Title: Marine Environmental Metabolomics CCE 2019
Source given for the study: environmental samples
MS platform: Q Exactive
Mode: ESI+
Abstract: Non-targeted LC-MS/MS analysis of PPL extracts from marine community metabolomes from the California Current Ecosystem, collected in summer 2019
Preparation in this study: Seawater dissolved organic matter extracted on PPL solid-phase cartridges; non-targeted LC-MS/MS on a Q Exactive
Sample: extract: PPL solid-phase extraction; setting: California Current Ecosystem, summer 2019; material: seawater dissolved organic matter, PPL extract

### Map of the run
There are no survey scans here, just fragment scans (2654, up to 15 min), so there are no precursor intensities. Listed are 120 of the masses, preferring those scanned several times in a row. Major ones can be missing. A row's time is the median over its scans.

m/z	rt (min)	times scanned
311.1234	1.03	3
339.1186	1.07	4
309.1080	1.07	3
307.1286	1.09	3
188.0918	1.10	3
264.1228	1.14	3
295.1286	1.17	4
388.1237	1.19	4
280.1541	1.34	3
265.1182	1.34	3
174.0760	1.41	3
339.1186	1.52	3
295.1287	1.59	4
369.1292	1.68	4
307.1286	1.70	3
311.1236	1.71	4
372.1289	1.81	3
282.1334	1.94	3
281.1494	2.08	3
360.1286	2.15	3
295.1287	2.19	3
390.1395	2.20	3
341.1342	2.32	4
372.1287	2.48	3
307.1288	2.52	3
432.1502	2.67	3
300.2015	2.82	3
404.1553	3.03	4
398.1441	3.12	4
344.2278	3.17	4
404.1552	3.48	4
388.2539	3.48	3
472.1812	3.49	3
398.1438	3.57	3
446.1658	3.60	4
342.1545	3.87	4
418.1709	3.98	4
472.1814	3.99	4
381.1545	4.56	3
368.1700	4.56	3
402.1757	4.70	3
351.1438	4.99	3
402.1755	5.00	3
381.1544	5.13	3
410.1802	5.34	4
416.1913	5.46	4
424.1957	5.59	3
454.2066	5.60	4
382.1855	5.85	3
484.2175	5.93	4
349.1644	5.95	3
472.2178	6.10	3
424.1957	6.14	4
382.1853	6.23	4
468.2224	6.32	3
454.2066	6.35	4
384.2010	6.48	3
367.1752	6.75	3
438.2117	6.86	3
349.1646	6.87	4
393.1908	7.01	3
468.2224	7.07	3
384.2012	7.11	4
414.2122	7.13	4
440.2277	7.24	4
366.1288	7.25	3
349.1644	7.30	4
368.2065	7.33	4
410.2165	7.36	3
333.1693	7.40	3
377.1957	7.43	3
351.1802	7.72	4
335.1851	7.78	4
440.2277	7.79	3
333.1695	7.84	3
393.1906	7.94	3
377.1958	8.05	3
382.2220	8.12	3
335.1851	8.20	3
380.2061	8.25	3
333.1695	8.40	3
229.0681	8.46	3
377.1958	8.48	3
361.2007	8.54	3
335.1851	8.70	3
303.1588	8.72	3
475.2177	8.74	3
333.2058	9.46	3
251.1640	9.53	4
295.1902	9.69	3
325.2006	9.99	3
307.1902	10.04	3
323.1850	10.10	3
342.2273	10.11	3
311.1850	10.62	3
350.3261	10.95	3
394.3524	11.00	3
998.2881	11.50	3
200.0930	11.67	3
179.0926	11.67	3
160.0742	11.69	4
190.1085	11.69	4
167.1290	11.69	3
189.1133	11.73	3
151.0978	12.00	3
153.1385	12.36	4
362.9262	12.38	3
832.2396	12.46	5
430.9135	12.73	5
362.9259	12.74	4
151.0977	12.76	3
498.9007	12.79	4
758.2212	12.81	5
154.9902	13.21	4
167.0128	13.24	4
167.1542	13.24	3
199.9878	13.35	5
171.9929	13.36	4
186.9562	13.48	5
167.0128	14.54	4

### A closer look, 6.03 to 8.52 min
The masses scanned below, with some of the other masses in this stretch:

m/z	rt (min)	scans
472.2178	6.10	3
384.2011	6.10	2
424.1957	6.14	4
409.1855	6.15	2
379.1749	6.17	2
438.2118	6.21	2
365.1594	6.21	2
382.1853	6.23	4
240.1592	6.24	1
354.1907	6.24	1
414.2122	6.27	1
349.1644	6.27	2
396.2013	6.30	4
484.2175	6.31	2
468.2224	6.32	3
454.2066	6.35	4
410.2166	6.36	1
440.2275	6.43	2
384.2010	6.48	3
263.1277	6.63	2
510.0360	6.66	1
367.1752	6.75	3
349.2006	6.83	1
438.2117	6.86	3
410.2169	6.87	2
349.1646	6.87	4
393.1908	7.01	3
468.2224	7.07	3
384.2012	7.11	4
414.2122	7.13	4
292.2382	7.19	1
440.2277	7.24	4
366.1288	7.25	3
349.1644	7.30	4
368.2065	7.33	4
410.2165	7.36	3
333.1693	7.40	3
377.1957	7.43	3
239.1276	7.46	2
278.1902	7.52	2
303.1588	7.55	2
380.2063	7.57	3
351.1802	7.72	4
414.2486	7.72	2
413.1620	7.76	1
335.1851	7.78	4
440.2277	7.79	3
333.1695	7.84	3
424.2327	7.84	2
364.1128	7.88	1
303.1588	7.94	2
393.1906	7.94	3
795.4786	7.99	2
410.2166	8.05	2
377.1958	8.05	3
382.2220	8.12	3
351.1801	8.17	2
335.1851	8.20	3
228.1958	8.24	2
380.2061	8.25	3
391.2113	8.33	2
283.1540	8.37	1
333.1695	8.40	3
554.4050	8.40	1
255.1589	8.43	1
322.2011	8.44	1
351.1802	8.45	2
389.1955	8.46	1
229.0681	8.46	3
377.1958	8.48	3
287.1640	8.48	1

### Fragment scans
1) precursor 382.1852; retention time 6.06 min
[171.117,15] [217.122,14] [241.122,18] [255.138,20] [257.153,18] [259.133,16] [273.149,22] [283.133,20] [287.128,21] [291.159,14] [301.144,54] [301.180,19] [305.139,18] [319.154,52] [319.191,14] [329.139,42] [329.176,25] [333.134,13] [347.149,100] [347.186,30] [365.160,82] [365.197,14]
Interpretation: C19H28NO7+; most likely C19H24O7 as [M+NH4]+. No structure assigned.
Fragment ions: 171.117: C13H15+; 217.122: C14H17O2+ (C5H11NO5 lost); 241.122: C16H17O2+; 255.138: C17H19O2+; 257.153: C17H21O2+ (C2H7NO5 lost); 259.133: C16H19O3+ (C3H9NO4 lost); 273.149: C17H21O3+ (C2H7NO4 lost); 283.133: C18H19O3+; 287.128: C17H19O4+; 291.159: C17H23O4+ (C2H5NO3 lost); 301.144: C18H21O4+; 305.139: C17H21O5+ (C2H7NO2 lost); 319.154: C18H23O5+ (CH5NO2 lost); 329.139: C19H21O5+ (2 H2O + NH3 lost); 333.134: C18H21O6+; 347.149: C19H23O6+ (H2O + NH3 lost); 365.160: C19H25O7+ (NH3 lost)

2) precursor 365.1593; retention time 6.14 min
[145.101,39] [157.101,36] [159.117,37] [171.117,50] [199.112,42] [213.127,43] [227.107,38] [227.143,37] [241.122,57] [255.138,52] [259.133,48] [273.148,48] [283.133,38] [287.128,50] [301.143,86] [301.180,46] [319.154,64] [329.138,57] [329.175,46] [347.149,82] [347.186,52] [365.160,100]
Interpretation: Ion formula C19H25O7+; adduct and structure open.
Fragment ions: 145.101: C11H13+; 157.101: C12H13+; 159.117: C12H15+; 171.117: C13H15+ (C6H10O7 lost); 199.112: C14H15O+ (C5H10O6 lost); 213.127: C15H17O+ (C4H8O6 lost); 227.107: C15H15O2+ (C4H10O5 lost); 227.143: C16H19O+ (C3H6O6 lost); 241.122: C16H17O2+ (C3H8O5 lost); 255.138: C17H19O2+ (C2H6O5 lost); 259.133: C16H19O3+ (C3H6O4 lost); 273.148: C17H21O3+ (C2H4O4 lost); 283.133: C18H19O3+; 287.128: C17H19O4+ (C2H6O3 lost); 301.143: C18H21O4+ (CH2O2 + H2O lost); 319.154: C18H23O5+ (CH2O2 lost); 347.149: C19H23O6+ (H2O lost); 365.160: C19H25O7+ precursor

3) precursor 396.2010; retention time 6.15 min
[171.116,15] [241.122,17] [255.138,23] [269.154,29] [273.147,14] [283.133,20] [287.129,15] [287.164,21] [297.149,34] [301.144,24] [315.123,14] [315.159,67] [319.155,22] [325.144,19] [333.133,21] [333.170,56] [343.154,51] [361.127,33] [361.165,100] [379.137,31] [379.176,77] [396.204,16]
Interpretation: C20H30NO7+; most likely C20H26O7 as [M+NH4]+. No structure assigned.
Fragment ions: 171.116: C13H15+; 255.138: C17H19O2+; 269.154: C18H21O2+; 283.133: C18H19O3+; 287.129: C17H19O4+; 287.164: C18H23O3+ (C2H7NO4 lost); 297.149: C19H21O3+; 301.144: C18H21O4+; 315.123: C18H19O5+; 315.159: C19H23O4+; 319.155: C18H23O5+ (C2H7NO2 lost); 325.144: C20H21O4+; 333.133: C18H21O6+; 333.170: C19H25O5+ (CH5NO2 lost); 343.154: C20H23O5+ (2 H2O + NH3 lost); 361.165: C20H25O6+ (H2O + NH3 lost); 379.176: C20H27O7+ (NH3 lost); 396.204: C20H30NO7+ precursor

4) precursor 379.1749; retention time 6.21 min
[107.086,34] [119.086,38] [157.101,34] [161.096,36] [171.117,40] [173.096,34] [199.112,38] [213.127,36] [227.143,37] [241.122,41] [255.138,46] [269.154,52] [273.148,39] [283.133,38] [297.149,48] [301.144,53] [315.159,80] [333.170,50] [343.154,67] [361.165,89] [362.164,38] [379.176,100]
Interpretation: Ion formula C20H27O7+; adduct and structure open.
Fragment ions: 107.086: C8H11+; 119.086: C9H11+; 157.101: C12H13+; 161.096: C11H13O+; 171.117: C13H15+; 173.096: C12H13O+; 199.112: C14H15O+ (C6H12O6 lost); 213.127: C15H17O+ (C5H10O6 lost); 227.143: C16H19O+ (C4H8O6 lost); 241.122: C16H17O2+ (C4H10O5 lost); 255.138: C17H19O2+ (C3H8O5 lost); 269.154: C18H21O2+ (C2H6O5 lost); 273.148: C17H21O3+ (C3H6O4 lost); 283.133: C18H19O3+; 297.149: C19H21O3+; 301.144: C18H21O4+ (C2H6O3 lost); 315.159: C19H23O4+ (CH2O2 + H2O lost); 333.170: C19H25O5+ (CH2O2 lost); 343.154: C20H23O5+ (2 H2O lost); 361.165: C20H25O6+ (H2O lost); 379.176: C20H27O7+ precursor

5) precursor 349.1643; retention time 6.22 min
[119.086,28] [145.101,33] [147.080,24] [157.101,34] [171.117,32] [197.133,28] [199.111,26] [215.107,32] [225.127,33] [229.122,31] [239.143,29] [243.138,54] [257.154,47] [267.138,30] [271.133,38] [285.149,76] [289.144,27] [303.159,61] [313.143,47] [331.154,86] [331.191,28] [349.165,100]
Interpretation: Ion formula C19H25O6+; adduct and structure open.
Fragment ions: 119.086: C9H11+; 145.101: C11H13+; 147.080: C10H11O+; 157.101: C12H13+ (C7H12O6 lost); 171.117: C13H15+ (C6H10O6 lost); 197.133: C15H17+ (C4H8O6 lost); 199.111: C14H15O+ (C5H10O5 lost); 215.107: C14H15O2+ (C5H10O4 lost); 225.127: C16H17O+ (C3H8O5 lost); 229.122: C15H17O2+ (C4H8O4 lost); 239.143: C17H19O+ (C2H6O5 lost); 243.138: C16H19O2+ (C3H6O4 lost); 257.154: C17H21O2+ (C2H4O4 lost); 267.138: C18H19O2+; 271.133: C17H19O3+ (C2H6O3 lost); 285.149: C18H21O3+ (CH2O2 + H2O lost); 289.144: C17H21O4+ (C2H4O2 lost); 303.159: C18H23O4+ (CH2O2 lost); 313.143: C19H21O4+ (2 H2O lost); 331.154: C19H23O5+ (H2O lost); 349.165: C19H25O6+ precursor

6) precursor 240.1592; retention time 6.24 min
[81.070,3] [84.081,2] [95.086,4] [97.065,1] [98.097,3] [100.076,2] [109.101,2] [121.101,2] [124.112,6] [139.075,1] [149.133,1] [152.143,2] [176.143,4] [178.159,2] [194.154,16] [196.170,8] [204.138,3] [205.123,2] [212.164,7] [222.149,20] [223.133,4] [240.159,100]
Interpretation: Ion formula C13H22NO3+; adduct and structure open.
Fragment ions: 81.070: C6H9+ (C7H13NO3 lost); 84.081: C5H10N+ (C8H12O3 lost); 95.086: C7H11+ (C6H11NO3 lost); 97.065: C6H9O+ (C7H13NO2 lost); 98.097: C6H12N+ (C7H10O3 lost); 100.076: C5H10NO+ (C8H12O2 lost); 109.101: C8H13+ (C5H9NO3 lost); 121.101: C9H13+ (C4H9NO3 lost); 124.112: C8H14N+ (C5H8O3 lost); 139.075: C8H11O2+ (C5H11NO lost); 149.133: C11H17+ (C2H5NO3 lost); 152.143: C10H18N+ (C3H4O3 lost); 176.143: C12H18N+ (CH2O2 + H2O lost); 178.159: C12H20N+ (CH2O3 lost); 194.154: C12H20NO+ (CH2O2 lost); 196.170: C12H22NO+ (CO2 lost); 204.138: C13H18NO+ (2 H2O lost); 205.123: C13H17O2+ (H2O + NH3 lost); 212.164: C12H22NO2+ (CO lost); 222.149: C13H20NO2+ (H2O lost); 223.133: C13H19O3+ (NH3 lost); 240.159: C13H22NO3+ precursor

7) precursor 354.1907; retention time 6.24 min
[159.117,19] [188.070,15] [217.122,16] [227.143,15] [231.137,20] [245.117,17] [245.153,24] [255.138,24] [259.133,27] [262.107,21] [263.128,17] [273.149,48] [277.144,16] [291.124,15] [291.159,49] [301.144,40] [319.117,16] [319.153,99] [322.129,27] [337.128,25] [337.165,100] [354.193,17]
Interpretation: C18H28NO6+; most likely C18H24O6 as [M+NH4]+. No structure assigned.
Fragment ions: 159.117: C12H15+ (C6H13NO6 lost); 188.070: C11H10NO2+; 217.122: C14H17O2+ (C4H11NO4 lost); 227.143: C16H19O+; 245.117: C15H17O3+; 245.153: C16H21O2+ (C2H7NO4 lost); 255.138: C17H19O2+; 259.133: C16H19O3+; 263.128: C15H19O4+ (C3H9NO2 lost); 273.149: C17H21O3+; 277.144: C16H21O4+ (C2H7NO2 lost); 291.124: C16H19O5+; 291.159: C17H23O4+ (CH5NO2 lost); 301.144: C18H21O4+ (2 H2O + NH3 lost); 337.165: C18H25O6+ (NH3 lost); 354.193: C18H28NO6+ precursor

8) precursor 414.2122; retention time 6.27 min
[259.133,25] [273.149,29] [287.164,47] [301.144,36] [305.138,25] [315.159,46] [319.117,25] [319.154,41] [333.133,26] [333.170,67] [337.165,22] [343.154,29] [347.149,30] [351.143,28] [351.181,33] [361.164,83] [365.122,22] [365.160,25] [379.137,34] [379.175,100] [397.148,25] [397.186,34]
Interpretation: C20H32NO8+; most likely C20H28O8 as [M+NH4]+. No structure assigned.
Fragment ions: 273.149: C17H21O3+; 287.164: C18H23O3+; 301.144: C18H21O4+; 305.138: C17H21O5+; 315.159: C19H23O4+; 319.117: C17H19O6+; 319.154: C18H23O5+; 333.133: C18H21O6+; 333.170: C19H25O5+; 337.165: C18H25O6+ (C2H7NO2 lost); 343.154: C20H23O5+; 347.149: C19H23O6+; 351.181: C19H27O6+ (CH5NO2 lost); 361.164: C20H25O6+ (2 H2O + NH3 lost); 365.160: C19H25O7+; 379.175: C20H27O7+ (H2O + NH3 lost); 397.186: C20H29O8+ (NH3 lost)

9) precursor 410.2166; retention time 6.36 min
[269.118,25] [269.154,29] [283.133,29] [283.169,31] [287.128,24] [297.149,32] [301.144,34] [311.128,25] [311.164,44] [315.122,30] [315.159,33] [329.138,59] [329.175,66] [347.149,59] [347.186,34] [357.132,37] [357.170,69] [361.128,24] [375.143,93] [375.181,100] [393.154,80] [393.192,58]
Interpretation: C21H32NO7+; most likely C21H28O7 as [M+NH4]+. No structure assigned.
Fragment ions: 269.154: C18H21O2+; 283.133: C18H19O3+; 283.169: C19H23O2+; 297.149: C19H21O3+; 301.144: C18H21O4+; 311.128: C19H19O4+; 311.164: C20H23O3+; 315.122: C18H19O5+; 315.159: C19H23O4+; 329.175: C20H25O4+; 347.149: C19H23O6+; 347.186: C20H27O5+ (CH5NO2 lost); 357.170: C21H25O5+ (2 H2O + NH3 lost); 375.181: C21H27O6+ (H2O + NH3 lost); 393.192: C21H29O7+ (NH3 lost)

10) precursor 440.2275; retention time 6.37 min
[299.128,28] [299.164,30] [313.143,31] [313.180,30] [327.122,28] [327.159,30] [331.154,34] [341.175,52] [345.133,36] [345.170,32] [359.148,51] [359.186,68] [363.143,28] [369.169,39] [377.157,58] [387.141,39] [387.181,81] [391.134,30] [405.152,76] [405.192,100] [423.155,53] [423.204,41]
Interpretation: C22H34NO8+; most likely C22H30O8 as [M+NH4]+. No structure assigned.
Fragment ions: 299.164: C19H23O3+; 313.180: C20H25O3+; 327.159: C20H23O4+; 331.154: C19H23O5+; 341.175: C21H25O4+; 345.170: C20H25O5+; 359.186: C21H27O5+; 369.169: C22H25O5+; 387.181: C22H27O6+ (2 H2O + NH3 lost); 405.192: C22H29O7+ (H2O + NH3 lost)

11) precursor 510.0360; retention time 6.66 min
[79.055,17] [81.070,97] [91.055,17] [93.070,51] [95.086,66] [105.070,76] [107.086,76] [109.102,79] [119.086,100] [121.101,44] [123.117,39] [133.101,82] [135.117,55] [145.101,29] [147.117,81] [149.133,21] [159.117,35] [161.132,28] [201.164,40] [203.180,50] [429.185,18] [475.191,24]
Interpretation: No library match. No formula scored well. Low-mass fragments fit 161.132 C12H17+, 159.117 C12H15+, 149.133 C11H17+, 147.117 C11H15+, 145.101 C11H13+, 135.117 C10H15+, 133.101 C10H13+, 123.117 C9H15+, 121.101 C9H13+, 119.086 C9H11+, 109.102 C8H13+, 107.086 C8H11+, 105.070 C8H9+, 95.086 C7H11+, 93.070 C7H9+, 91.055 C7H7+, 81.070 C6H9+, 79.055 C6H7+.

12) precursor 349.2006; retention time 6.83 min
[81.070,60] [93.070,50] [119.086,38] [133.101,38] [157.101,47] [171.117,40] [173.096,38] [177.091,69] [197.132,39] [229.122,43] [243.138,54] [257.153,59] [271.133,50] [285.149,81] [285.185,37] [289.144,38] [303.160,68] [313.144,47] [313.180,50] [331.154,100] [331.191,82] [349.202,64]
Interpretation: C20H29O5+; most likely C20H28O5 as [M+H]+. No structure assigned.
Fragment ions: 81.070: C6H9+; 93.070: C7H9+; 119.086: C9H11+; 133.101: C10H13+; 157.101: C12H13+ (C8H16O5 lost); 171.117: C13H15+ (C7H14O5 lost); 173.096: C12H13O+ (C8H16O4 lost); 177.091: C11H13O2+ (C9H16O3 lost); 197.132: C15H17+ (C5H12O5 lost); 229.122: C15H17O2+ (C5H12O3 lost); 243.138: C16H19O2+ (C4H10O3 lost); 271.133: C17H19O3+; 285.149: C18H21O3+; 285.185: C19H25O2+ (CH2O2 + H2O lost); 289.144: C17H21O4+ (C3H8O lost); 303.160: C18H23O4+ (C2H6O lost); 313.180: C20H25O3+ (2 H2O lost); 331.191: C20H27O4+ (H2O lost); 349.202: C20H29O5+ precursor

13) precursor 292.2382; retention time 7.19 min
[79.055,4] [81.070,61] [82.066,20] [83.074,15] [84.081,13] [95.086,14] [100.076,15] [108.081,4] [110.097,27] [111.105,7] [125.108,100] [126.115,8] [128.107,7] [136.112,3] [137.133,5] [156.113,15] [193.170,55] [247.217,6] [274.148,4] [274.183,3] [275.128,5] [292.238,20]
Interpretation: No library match. Tentative formulas, best first: C17H30N3O+, score 0.63. The first would be C17H29N3O as [M+H]+. Assuming C17H30N3O+: fragment formulas: 247.217 C16H27N2+, 193.170 C12H21N2+, 156.113 C7H14N3O+, 137.133 C10H17+, 128.107 C7H14NO+, 125.108 C7H13N2+, 110.097 C7H12N+, 100.076 C5H10NO+, 95.086 C7H11+, 84.081 C5H10N+, 82.066 C5H8N+, 81.070 C6H9+.

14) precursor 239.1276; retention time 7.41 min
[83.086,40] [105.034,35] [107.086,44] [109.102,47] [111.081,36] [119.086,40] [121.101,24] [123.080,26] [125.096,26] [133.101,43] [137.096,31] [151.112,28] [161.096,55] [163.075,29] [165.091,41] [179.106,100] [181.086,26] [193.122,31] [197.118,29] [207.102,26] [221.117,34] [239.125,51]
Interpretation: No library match. No formula scored well. Precursor loses H2O to 221.117, CH2O2 to 193.122, C2H4O2 to 179.106, C5H8O4 to 107.086. Low-mass fragments fit 165.091 C10H13O2+, 151.112 C10H15O+, 137.096 C9H13O+, 133.101 C10H13+, 125.096 C8H13O+, 123.080 C8H11O+, 121.101 C9H13+, 119.086 C9H11+, 111.081 C7H11O+, 109.102 C8H13+, 107.086 C8H11+.

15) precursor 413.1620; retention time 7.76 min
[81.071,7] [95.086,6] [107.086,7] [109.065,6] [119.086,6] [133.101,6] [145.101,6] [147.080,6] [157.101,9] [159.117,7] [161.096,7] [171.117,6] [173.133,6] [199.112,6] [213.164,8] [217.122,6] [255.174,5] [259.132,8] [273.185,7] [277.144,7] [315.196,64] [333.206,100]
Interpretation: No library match. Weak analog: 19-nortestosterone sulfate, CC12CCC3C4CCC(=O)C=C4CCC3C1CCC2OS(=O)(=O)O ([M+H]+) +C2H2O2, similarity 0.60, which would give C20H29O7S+. Tentative formulas, best first: C20H29O7S+, score 0.39. Precursor loses SO3 to 333.206. Low-mass fragments fit 173.133 C13H17+, 171.117 C13H15+, 161.096 C11H13O+, 159.117 C12H15+, 157.101 C12H13+, 147.080 C10H11O+, 145.101 C11H13+, 133.101 C10H13+, 119.086 C9H11+, 109.065 C7H9O+, 107.086 C8H11+, 95.086 C7H11+, 81.071 C6H9+.

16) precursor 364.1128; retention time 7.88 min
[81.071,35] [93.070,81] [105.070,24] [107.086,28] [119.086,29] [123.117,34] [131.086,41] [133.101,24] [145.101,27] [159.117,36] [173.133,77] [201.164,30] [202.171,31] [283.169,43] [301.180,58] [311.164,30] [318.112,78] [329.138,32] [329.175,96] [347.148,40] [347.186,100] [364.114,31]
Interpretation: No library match. No formula scored well. Low-mass fragments fit 159.117 C12H15+, 145.101 C11H13+, 133.101 C10H13+, 131.086 C10H11+, 123.117 C9H15+, 119.086 C9H11+, 107.086 C8H11+, 105.070 C8H9+, 93.070 C7H9+.

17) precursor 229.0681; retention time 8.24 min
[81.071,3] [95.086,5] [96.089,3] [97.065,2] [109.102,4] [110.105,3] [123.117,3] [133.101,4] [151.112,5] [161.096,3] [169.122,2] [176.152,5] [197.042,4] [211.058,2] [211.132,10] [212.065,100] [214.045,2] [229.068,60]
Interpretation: Best ion formula, uncertain: C14H13OS+.
Fragment ions: 197.042: C13H9S+ (CH4O lost); 212.065: C14H12S+•; 229.068: C14H13OS+ precursor

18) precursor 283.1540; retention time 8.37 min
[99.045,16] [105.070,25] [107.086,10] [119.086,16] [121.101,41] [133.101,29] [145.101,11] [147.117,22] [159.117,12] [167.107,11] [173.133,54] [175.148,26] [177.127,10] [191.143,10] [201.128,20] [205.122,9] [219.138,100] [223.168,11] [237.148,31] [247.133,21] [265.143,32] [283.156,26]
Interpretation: Ion formula C15H23O5+; adduct and structure open.
Fragment ions: 99.045: C5H7O2+ (C10H16O3 lost); 105.070: C8H9+ (C7H14O5 lost); 107.086: C8H11+ (C7H12O5 lost); 119.086: C9H11+ (C6H12O5 lost); 121.101: C9H13+ (C6H10O5 lost); 133.101: C10H13+ (C5H10O5 lost); 145.101: C11H13+ (C4H10O5 lost); 147.117: C11H15+ (C4H8O5 lost); 159.117: C12H15+ (C3H8O5 lost); 167.107: C10H15O2+ (C5H8O3 lost); 173.133: C13H17+ (C2H6O5 lost); 175.148: C13H19+ (C2H4O5 lost); 177.127: C12H17O+ (C3H6O4 lost); 191.143: C13H19O+ (C2H4O4 lost); 201.128: C14H17O+; 205.122: C13H17O2+ (C2H6O3 lost); 219.138: C14H19O2+ (CH2O2 + H2O lost); 237.148: C14H21O3+ (CH2O2 lost); 247.133: C15H19O3+ (2 H2O lost); 283.156: C15H23O5+ precursor

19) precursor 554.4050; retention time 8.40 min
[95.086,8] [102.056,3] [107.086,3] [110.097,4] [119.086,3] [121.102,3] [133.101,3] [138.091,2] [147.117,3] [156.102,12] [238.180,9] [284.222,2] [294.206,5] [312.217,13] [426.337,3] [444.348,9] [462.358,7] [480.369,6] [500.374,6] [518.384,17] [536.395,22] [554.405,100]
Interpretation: Ion formula C31H56NO7+; adduct and structure open.
Fragment ions: 95.086: C7H11+; 102.056: C4H8NO2+; 107.086: C8H11+; 110.097: C7H12N+; 119.086: C9H11+; 121.102: C9H13+; 133.101: C10H13+; 138.091: C8H12NO+; 147.117: C11H15+; 156.102: C8H14NO2+; 238.180: C14H24NO2+; 284.222: C16H30NO3+; 294.206: C17H28NO3+; 312.217: C17H30NO4+; 426.337: C28H44NO2+; 444.348: C28H46NO3+; 462.358: C28H48NO4+ (C3H8O3 lost); 480.369: C28H50NO5+ (C3H6O2 lost); 500.374: C31H50NO4+ (3 H2O lost); 518.384: C31H52NO5+ (2 H2O lost); 536.395: C31H54NO6+ (H2O lost); 554.405: C31H56NO7+ precursor

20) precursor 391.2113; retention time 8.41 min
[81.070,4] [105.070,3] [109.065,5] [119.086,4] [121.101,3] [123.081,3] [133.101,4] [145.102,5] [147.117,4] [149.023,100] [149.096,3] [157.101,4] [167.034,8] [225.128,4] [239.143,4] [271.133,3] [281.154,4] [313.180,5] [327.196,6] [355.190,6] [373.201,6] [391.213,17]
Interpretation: Ion formula C22H31O6+; adduct and structure open.
Fragment ions: 81.070: C6H9+; 109.065: C7H9O+; 133.101: C10H13+; 145.102: C11H13+; 149.023: C8H5O3+; 167.034: C8H7O4+; 313.180: C20H25O3+ (C2H6O3 lost); 327.196: C21H27O3+ (CH2O2 + H2O lost); 355.190: C22H27O4+ (2 H2O lost); 373.201: C22H29O5+ (H2O lost); 391.213: C22H31O6+ precursor

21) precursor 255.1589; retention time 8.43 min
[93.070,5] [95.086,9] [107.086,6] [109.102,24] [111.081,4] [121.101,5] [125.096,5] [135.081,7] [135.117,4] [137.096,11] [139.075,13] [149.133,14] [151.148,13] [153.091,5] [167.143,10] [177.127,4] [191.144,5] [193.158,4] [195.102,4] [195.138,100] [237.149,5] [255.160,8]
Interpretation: C14H23O4+; most likely C14H22O4 as [M+H]+. No structure assigned.
Fragment ions: 93.070: C7H9+ (C7H14O4 lost); 95.086: C7H11+ (C7H12O4 lost); 107.086: C8H11+ (C6H12O4 lost); 109.102: C8H13+ (C6H10O4 lost); 111.081: C7H11O+ (C7H12O3 lost); 121.101: C9H13+ (C5H10O4 lost); 125.096: C8H13O+ (C6H10O3 lost); 135.081: C9H11O+ (C5H12O3 lost); 137.096: C9H13O+ (C5H10O3 lost); 139.075: C8H11O2+ (C6H12O2 lost); 149.133: C11H17+ (C3H6O4 lost); 151.148: C11H19+ (C3H4O4 lost); 153.091: C9H13O2+ (C5H10O2 lost); 167.143: C11H19O+ (C3H4O3 lost); 191.144: C13H19O+ (CH2O2 + H2O lost); 195.102: C11H15O3+ (C3H8O lost); 195.138: C12H19O2+ (C2H4O2 lost); 237.149: C14H21O3+ (H2O lost); 255.160: C14H23O4+ precursor

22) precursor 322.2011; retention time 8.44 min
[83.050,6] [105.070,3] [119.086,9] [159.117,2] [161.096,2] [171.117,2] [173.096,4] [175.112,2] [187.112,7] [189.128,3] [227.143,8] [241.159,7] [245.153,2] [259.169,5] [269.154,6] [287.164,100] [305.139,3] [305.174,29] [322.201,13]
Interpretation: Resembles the [M+NH4]+ spectrum of Psilostachyin B (C=C1C(=O)OC2C1CCC(C)=C1CCC(=O)OC12C, m/z 280.1543); the precursor differs by +C3H6. Formula C18H24O4, [M+NH4]+. The scaffold is a hypothesis.
Fragment ions: 105.070: C8H9+; 119.086: C9H11+; 159.117: C12H15+ (C6H13NO4 lost); 161.096: C11H13O+ (C7H15NO3 lost); 171.117: C13H15+ (C5H13NO4 lost); 175.112: C12H15O+ (C6H13NO3 lost); 187.112: C13H15O+ (C5H13NO3 lost); 189.128: C13H17O+ (C5H11NO3 lost); 227.143: C16H19O+; 241.159: C17H21O+; 245.153: C16H21O2+ (C2H7NO2 lost); 259.169: C17H23O2+ (CH5NO2 lost); 269.154: C18H21O2+ (2 H2O + NH3 lost); 287.164: C18H23O3+ (H2O + NH3 lost); 322.201: C18H28NO4+ precursor

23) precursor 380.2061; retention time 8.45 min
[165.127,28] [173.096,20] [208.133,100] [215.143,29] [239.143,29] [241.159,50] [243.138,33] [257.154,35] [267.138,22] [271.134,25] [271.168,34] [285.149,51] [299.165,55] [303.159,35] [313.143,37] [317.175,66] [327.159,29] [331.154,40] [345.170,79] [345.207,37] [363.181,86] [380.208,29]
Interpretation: Ion formula C20H30NO6+; adduct and structure open.
Fragment ions: 165.127: C11H17O+; 173.096: C12H13O+; 208.133: C12H18NO2+ (C8H12O4 lost); 215.143: C15H19O+ (C5H11NO5 lost); 239.143: C17H19O+; 241.159: C17H21O+ (C3H9NO5 lost); 243.138: C16H19O2+ (C4H11NO4 lost); 257.154: C17H21O2+ (C3H9NO4 lost); 267.138: C18H19O2+; 271.134: C17H19O3+; 285.149: C18H21O3+; 299.165: C19H23O3+; 303.159: C18H23O4+ (C2H7NO2 lost); 317.175: C19H25O4+ (CH5NO2 lost); 327.159: C20H23O4+ (2 H2O + NH3 lost); 345.170: C20H25O5+ (H2O + NH3 lost); 363.181: C20H27O6+ (NH3 lost); 380.208: C20H30NO6+ precursor

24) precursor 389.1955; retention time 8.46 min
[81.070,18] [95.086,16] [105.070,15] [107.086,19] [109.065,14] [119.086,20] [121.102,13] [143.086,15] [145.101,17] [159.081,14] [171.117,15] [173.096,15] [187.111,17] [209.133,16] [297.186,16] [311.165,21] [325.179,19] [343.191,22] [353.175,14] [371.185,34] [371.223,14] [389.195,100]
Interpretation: Ion formula C22H29O6+; adduct and structure open.
Fragment ions: 81.070: C6H9+; 95.086: C7H11+; 105.070: C8H9+; 107.086: C8H11+; 109.065: C7H9O+; 119.086: C9H11+; 121.102: C9H13+; 143.086: C11H11+; 145.101: C11H13+; 159.081: C11H11O+; 171.117: C13H15+; 173.096: C12H13O+; 209.133: C16H17+ (C6H12O6 lost); 297.186: C20H25O2+ (C2H4O4 lost); 311.165: C20H23O3+ (C2H6O3 lost); 343.191: C21H27O4+ (CH2O2 lost); 353.175: C22H25O4+ (2 H2O lost); 371.185: C22H27O5+ (H2O lost); 389.195: C22H29O6+ precursor

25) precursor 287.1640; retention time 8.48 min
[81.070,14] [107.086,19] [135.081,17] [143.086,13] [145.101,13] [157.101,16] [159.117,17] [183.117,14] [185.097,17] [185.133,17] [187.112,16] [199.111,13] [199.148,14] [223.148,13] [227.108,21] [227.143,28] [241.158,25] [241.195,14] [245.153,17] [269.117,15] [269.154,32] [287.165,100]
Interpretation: Ion formula C18H23O3+; adduct and structure open.
Fragment ions: 81.070: C6H9+; 107.086: C8H11+ (C10H12O3 lost); 135.081: C9H11O+ (C9H12O2 lost); 143.086: C11H11+ (C7H12O3 lost); 145.101: C11H13+ (C7H10O3 lost); 157.101: C12H13+ (C6H10O3 lost); 159.117: C12H15+ (C6H8O3 lost); 183.117: C14H15+ (C4H8O3 lost); 185.097: C13H13O+ (C5H10O2 lost); 185.133: C14H17+ (C4H6O3 lost); 187.112: C13H15O+ (C5H8O2 lost); 199.111: C14H15O+ (C4H8O2 lost); 199.148: C15H19+ (C3H4O3 lost); 223.148: C17H19+ (CH2O2 + H2O lost); 227.108: C15H15O2+ (C3H8O lost); 227.143: C16H19O+ (C2H4O2 lost); 241.158: C17H21O+ (CH2O2 lost); 269.154: C18H21O2+ (H2O lost); 287.165: C18H23O3+ precursor

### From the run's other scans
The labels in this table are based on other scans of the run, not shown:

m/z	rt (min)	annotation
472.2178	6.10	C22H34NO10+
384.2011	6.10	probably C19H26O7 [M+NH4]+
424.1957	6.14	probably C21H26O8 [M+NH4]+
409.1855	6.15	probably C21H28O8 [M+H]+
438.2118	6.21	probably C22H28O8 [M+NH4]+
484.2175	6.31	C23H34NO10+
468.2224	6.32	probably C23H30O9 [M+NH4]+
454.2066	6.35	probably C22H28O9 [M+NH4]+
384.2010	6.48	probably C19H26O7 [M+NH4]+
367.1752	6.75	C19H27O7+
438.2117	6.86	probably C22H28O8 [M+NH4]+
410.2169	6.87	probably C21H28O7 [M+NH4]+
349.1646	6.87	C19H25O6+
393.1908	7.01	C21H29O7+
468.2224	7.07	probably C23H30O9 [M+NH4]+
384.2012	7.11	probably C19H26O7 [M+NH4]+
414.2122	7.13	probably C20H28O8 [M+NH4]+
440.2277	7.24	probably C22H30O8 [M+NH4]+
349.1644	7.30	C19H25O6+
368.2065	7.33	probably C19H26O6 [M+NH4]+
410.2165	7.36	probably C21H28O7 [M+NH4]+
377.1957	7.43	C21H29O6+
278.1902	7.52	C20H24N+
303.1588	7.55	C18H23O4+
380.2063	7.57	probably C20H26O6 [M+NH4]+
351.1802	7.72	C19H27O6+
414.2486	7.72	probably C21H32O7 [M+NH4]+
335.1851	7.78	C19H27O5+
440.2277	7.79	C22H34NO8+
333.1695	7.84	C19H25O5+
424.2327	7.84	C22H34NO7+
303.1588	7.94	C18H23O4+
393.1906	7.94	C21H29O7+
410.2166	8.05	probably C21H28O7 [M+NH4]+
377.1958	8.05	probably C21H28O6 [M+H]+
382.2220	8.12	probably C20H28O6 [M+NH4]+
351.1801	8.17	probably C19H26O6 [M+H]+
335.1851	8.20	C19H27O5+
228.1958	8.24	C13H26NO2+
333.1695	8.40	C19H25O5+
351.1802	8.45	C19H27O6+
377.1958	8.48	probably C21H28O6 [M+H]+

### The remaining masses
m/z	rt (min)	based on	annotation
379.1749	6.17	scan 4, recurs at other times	C20H27O7+ (perhaps background, or a peak's tail)
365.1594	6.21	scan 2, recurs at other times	C19H25O7+ (perhaps background, or a peak's tail)
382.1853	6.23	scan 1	probably C19H24O7 [M+NH4]+
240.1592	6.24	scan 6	C13H22NO3+
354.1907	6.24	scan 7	probably C18H24O6 [M+NH4]+
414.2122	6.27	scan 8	probably C20H28O8 [M+NH4]+
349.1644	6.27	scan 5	C19H25O6+
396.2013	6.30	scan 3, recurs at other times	probably C20H26O7 [M+NH4]+ (perhaps background, or a peak's tail)
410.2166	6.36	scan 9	probably C21H28O7 [M+NH4]+
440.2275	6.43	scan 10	probably C22H30O8 [M+NH4]+
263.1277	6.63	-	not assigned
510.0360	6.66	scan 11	not assigned
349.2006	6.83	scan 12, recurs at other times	probably C20H28O5 [M+H]+ (perhaps background, or a peak's tail)
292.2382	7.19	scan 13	not assigned
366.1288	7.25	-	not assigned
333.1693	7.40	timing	probably [M+H-H2O]+ of the molecule that gives 368.2065 (C19H26O6)
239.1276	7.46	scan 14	not assigned
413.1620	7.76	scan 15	not assigned
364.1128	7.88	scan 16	not assigned
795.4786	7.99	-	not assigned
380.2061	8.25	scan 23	C20H30NO6+
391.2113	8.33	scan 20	C22H31O6+
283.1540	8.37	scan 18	C15H23O5+
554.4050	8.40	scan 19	C31H56NO7+
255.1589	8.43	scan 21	probably C14H22O4 [M+H]+
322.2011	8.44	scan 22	probably C18H24O4 [M+NH4]+
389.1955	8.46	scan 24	C22H29O6+
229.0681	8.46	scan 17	tentatively C14H13OS+
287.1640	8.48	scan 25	C18H23O3+

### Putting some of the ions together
- At 7.33 min, 2 masses probably come from one molecule, C19H26O6: 368.2065 [M+NH4]+ and 333.1693 [M+H-H2O]+.